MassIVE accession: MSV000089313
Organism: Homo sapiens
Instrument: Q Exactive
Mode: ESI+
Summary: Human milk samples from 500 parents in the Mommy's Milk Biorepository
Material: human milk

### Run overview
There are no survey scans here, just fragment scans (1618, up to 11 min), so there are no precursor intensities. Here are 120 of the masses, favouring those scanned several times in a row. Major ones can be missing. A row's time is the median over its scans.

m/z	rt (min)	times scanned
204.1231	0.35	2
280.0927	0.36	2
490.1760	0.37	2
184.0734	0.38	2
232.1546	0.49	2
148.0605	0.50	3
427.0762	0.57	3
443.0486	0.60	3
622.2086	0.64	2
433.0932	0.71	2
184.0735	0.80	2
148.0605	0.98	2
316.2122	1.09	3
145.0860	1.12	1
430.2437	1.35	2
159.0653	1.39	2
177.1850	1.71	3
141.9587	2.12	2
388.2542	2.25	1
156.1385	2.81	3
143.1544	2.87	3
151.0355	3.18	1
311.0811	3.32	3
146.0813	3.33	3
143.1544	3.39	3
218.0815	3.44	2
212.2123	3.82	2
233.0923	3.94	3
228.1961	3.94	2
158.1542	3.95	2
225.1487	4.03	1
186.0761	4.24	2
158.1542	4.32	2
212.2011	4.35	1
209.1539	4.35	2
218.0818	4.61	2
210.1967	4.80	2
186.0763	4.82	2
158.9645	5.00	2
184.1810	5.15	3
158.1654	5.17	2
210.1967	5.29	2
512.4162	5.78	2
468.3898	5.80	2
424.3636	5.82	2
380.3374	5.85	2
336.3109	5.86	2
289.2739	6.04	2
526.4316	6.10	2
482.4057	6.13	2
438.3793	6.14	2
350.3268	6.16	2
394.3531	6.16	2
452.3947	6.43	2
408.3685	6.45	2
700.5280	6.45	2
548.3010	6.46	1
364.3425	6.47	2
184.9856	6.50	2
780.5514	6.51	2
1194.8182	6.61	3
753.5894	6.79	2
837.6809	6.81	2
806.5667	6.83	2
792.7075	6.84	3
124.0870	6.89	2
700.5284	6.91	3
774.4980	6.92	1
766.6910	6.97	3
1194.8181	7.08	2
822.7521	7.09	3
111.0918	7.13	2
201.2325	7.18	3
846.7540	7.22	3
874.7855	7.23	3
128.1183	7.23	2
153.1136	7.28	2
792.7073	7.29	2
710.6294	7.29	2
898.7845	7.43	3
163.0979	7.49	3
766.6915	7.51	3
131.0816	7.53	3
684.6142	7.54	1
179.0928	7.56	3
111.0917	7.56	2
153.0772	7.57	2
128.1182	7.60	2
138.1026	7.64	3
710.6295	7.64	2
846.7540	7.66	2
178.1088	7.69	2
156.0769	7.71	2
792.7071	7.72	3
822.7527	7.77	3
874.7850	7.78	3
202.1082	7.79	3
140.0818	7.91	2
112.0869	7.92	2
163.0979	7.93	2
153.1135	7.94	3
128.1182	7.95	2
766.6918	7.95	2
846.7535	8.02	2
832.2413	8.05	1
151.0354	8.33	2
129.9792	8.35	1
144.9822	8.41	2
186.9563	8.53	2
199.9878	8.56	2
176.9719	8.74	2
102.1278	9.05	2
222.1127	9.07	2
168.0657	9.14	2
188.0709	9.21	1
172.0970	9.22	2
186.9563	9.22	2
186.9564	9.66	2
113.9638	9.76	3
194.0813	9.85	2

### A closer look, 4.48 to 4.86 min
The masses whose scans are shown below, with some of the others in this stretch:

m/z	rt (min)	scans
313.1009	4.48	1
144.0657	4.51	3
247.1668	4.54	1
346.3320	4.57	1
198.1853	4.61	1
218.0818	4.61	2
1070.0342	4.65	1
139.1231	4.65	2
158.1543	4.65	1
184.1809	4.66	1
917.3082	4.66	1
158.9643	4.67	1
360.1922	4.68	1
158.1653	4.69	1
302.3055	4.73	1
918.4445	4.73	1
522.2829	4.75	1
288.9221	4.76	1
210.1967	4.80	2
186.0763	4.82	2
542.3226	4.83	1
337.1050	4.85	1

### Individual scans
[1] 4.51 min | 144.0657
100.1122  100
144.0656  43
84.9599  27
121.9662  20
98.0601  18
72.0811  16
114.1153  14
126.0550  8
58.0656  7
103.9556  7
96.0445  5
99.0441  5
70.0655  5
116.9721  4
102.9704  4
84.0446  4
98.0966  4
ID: Ion formula C6H10NO3+; adduct and structure open. This ion alone may not settle the call. Some main peaks are unassigned, so the spectrum may be mixed.

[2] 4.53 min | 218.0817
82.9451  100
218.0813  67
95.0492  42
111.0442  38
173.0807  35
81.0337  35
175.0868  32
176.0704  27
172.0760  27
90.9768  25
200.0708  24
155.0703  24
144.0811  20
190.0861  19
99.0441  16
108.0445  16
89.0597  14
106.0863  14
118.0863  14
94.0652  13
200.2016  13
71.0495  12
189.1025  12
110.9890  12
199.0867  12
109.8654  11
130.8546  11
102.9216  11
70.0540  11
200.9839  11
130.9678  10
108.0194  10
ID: Tentative composition C12H12NO3+. This scan alone may not settle the call.

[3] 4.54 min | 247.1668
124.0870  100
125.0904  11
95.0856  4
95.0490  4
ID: Ion formula C12H19N6+; adduct and structure open. This scan alone may not settle the call.
Peak formulas, by exact mass:
- m/z 124.0870 C6H10N3+
- m/z 95.0856 C7H11+

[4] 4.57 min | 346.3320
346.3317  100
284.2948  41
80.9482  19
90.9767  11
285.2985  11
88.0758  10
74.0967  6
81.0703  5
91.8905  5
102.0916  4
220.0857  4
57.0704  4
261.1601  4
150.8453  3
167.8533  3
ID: Tentatively 2-[2-(2-hydroxyethoxy)ethyl-tetradecylamino]ethanol, CCCCCCCCCCCCCCN(CCO)CCOCCO or a related isomer (C20H43NO3, [M+H]+).
Peak formulas, by exact mass:
- m/z 346.3317 C20H44NO3+ (precursor)
- m/z 284.2948 C18H38NO+ (loss of C2H6O2)
- m/z 102.0916 C5H12NO+
- m/z 88.0758 C4H10NO+
- m/z 81.0703 C6H9+
- m/z 74.0967 C4H12N+
- m/z 57.0704 C4H9+

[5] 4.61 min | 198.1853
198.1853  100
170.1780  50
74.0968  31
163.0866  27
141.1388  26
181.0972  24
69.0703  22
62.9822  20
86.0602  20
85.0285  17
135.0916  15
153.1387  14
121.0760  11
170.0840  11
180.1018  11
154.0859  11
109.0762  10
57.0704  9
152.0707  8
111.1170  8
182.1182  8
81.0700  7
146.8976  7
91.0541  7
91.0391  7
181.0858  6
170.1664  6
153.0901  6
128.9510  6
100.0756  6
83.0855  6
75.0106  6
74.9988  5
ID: C12H24NO+; most likely C12H23NO as [M+H]+. No structure assigned. Some main peaks are unassigned, so the spectrum may be mixed.

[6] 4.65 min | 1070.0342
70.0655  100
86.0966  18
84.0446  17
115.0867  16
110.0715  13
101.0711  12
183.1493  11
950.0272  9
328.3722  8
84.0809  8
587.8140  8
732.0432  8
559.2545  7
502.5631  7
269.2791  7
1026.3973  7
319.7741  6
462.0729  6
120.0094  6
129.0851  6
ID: Fragments with one fitting formula: 115.0867 C5H11N2O+, 110.0715 C5H8N3+, 101.0711 C4H9N2O+, 86.0966 C5H12N+, 84.0809 C5H10N+, 84.0446 C4H6NO+, 70.0655 C4H8N+.

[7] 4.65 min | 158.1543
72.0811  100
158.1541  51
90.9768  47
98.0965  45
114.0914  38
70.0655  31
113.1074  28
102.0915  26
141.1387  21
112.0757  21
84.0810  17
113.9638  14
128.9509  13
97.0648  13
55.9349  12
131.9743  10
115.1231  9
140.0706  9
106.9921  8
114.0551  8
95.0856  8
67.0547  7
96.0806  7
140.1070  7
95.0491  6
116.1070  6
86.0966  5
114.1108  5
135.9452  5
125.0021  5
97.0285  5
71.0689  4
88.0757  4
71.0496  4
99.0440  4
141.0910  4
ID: C9H20NO+; most likely C9H19NO as [M+H]+. No structure assigned.
Peak formulas, by exact mass:
- m/z 158.1541 C9H20NO+ (precursor)
- m/z 116.1070 C6H14NO+ (loss of C3H6)
- m/z 114.0914 C6H12NO+ (loss of C3H8)
- m/z 102.0915 C5H12NO+ (loss of C4H8)
- m/z 98.0965 C6H12N+ (loss of C3H8O)
- m/z 96.0806 C6H10N+
- m/z 95.0856 C7H11+
- m/z 88.0757 C4H10NO+ (loss of C5H10)
- m/z 86.0966 C5H12N+ (loss of C4H8O)
- m/z 84.0810 C5H10N+ (loss of C4H10O)
- m/z 72.0811 C4H10N+ (loss of C5H10O)
- m/z 71.0496 C4H7O+ (loss of C5H13N)
- m/z 70.0655 C4H8N+ (loss of C5H12O)
- m/z 67.0547 C5H7+

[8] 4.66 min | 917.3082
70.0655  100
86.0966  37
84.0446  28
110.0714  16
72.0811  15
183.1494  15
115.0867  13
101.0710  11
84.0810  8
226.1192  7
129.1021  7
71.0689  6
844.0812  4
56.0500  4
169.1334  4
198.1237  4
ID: Fragments with one fitting formula: 129.1021 C6H13N2O+, 115.0867 C5H11N2O+, 110.0714 C5H8N3+, 101.0710 C4H9N2O+, 86.0966 C5H12N+, 84.0810 C5H10N+, 84.0446 C4H6NO+, 72.0811 C4H10N+, 70.0655 C4H8N+.

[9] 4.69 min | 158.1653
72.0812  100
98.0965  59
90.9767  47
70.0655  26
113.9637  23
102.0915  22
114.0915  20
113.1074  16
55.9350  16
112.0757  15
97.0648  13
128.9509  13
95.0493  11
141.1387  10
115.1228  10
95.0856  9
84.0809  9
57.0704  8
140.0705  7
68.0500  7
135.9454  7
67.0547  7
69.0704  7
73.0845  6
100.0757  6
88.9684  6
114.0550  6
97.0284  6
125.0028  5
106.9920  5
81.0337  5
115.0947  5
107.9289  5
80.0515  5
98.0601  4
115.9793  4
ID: C8H20N3+; most likely C8H19N3 as [M+H]+. No structure assigned.
Peak formulas, by exact mass:
- m/z 141.1387 C8H17N2+ (loss of NH3)
- m/z 115.1228 C6H15N2+ (loss of C2H5N)
- m/z 113.1074 C6H13N2+ (loss of C2H7N)
- m/z 98.0965 C6H12N+ (loss of C2H8N2)
- m/z 84.0809 C5H10N+ (loss of C3H10N2)
- m/z 72.0812 C4H10N+ (loss of C4H10N2)
- m/z 70.0655 C4H8N+ (loss of C4H12N2)
- m/z 69.0704 C5H9+ (loss of C3H11N3)
- m/z 68.0500 C4H6N+
- m/z 67.0547 C5H7+
- m/z 57.0704 C4H9+

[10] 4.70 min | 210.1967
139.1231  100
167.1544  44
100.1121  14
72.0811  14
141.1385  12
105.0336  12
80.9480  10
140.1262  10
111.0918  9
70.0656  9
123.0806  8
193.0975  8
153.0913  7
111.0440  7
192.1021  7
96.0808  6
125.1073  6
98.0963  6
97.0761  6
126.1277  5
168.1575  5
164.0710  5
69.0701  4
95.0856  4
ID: Tentative composition C12H24N3+.
Peak formulas, by exact mass:
- m/z 167.1544 C10H19N2+ (loss of C2H5N)
- m/z 141.1385 C8H17N2+ (loss of C4H7N)
- m/z 139.1231 C8H15N2+ (loss of C4H9N)
- m/z 126.1277 C8H16N+ (loss of C4H8N2)
- m/z 125.1073 C7H13N2+ (loss of C5H11N)
- m/z 111.0918 C6H11N2+ (loss of C6H13N)
- m/z 100.1121 C6H14N+
- m/z 98.0963 C6H12N+
- m/z 97.0761 C5H9N2+
- m/z 96.0808 C6H10N+
- m/z 95.0856 C7H11+
- m/z 72.0811 C4H10N+
- m/z 70.0656 C4H8N+
- m/z 69.0701 C5H9+

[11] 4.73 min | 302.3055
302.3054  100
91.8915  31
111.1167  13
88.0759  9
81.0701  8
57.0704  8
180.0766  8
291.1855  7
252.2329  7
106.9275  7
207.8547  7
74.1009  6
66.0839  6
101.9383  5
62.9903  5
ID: Tentative composition C18H40NO2+.

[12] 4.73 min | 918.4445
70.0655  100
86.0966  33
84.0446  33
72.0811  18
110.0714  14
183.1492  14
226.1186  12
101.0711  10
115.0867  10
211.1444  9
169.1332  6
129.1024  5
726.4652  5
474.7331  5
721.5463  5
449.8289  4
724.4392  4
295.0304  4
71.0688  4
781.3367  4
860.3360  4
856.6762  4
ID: Fragments with one fitting formula: 169.1332 C9H17N2O+, 129.1024 C6H13N2O+, 115.0867 C5H11N2O+, 110.0714 C5H8N3+, 101.0711 C4H9N2O+, 86.0966 C5H12N+, 84.0446 C4H6NO+, 72.0811 C4H10N+, 70.0655 C4H8N+.

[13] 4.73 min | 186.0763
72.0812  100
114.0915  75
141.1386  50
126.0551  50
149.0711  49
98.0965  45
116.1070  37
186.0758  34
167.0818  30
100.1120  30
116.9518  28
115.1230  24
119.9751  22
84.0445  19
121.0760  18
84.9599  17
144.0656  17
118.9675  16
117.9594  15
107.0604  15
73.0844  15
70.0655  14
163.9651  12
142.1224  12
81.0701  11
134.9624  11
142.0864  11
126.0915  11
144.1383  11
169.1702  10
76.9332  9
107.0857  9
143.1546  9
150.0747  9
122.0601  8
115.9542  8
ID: Tentative composition C8H12NO4+.

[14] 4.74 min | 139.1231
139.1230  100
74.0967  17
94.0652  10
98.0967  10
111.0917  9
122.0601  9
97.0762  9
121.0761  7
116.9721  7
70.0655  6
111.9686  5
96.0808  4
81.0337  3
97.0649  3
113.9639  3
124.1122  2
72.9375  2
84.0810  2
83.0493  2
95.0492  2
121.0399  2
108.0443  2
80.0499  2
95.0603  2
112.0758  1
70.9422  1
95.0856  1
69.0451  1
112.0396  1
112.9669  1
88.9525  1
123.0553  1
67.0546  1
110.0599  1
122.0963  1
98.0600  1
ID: Tentative composition C8H15N2+.
Peak formulas, by exact mass:
- m/z 139.1230 C8H15N2+ (precursor)
- m/z 122.0963 C8H12N+ (loss of NH3)
- m/z 111.0917 C6H11N2+ (loss of C2H4)
- m/z 98.0967 C6H12N+ (loss of C2H3N)
- m/z 97.0762 C5H9N2+ (loss of C3H6)
- m/z 96.0808 C6H10N+ (loss of C2H5N)
- m/z 95.0856 C7H11+ (loss of CH4N2)
- m/z 95.0603 C5H7N2+ (loss of C3H8)
- m/z 94.0652 C6H8N+ (loss of C2H7N)
- m/z 84.0810 C5H10N+ (loss of C3H5N)
- m/z 80.0499 C5H6N+ (loss of C3H9N)
- m/z 74.0967 C4H12N+ (loss of C4H3N)
- m/z 70.0655 C4H8N+ (loss of C4H7N)
- m/z 69.0451 C3H5N2+ (loss of C5H10)
- m/z 67.0546 C5H7+ (loss of C3H8N2)

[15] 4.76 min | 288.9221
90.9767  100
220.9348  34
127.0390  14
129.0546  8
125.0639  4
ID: Reads as inorganic or metal-containing ion.

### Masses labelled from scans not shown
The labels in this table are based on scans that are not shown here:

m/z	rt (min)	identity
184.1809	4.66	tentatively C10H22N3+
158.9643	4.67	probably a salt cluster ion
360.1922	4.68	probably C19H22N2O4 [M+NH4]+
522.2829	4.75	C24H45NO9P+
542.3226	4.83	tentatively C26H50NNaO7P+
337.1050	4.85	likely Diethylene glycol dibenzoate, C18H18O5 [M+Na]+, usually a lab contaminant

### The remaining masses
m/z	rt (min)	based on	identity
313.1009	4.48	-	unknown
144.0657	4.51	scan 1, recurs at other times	probably C6H10NO3+ (the spectrum may be mixed) (perhaps background, or a peak's tail)
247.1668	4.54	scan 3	probably C12H19N6+
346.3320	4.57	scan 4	tentatively 2-[2-(2-hydroxyethoxy)ethyl-tetradecylamino]ethanol or an isomer, C20H43NO3 [M+H]+, usually a lab contaminant
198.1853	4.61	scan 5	probably C12H23NO [M+H]+ (the spectrum may be mixed)
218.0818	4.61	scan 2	tentatively C12H12NO3+
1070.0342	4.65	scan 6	unknown
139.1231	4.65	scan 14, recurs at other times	tentatively C8H15N2+ (perhaps background, or a peak's tail)
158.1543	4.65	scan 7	probably C9H19NO [M+H]+
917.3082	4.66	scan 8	unknown
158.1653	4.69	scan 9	probably C8H19N3 [M+H]+
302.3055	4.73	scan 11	tentatively C18H40NO2+
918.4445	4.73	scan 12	unknown
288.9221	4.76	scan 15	probably an inorganic or metal-containing ion
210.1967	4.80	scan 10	tentatively C12H24N3+
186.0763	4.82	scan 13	tentatively C8H12NO4+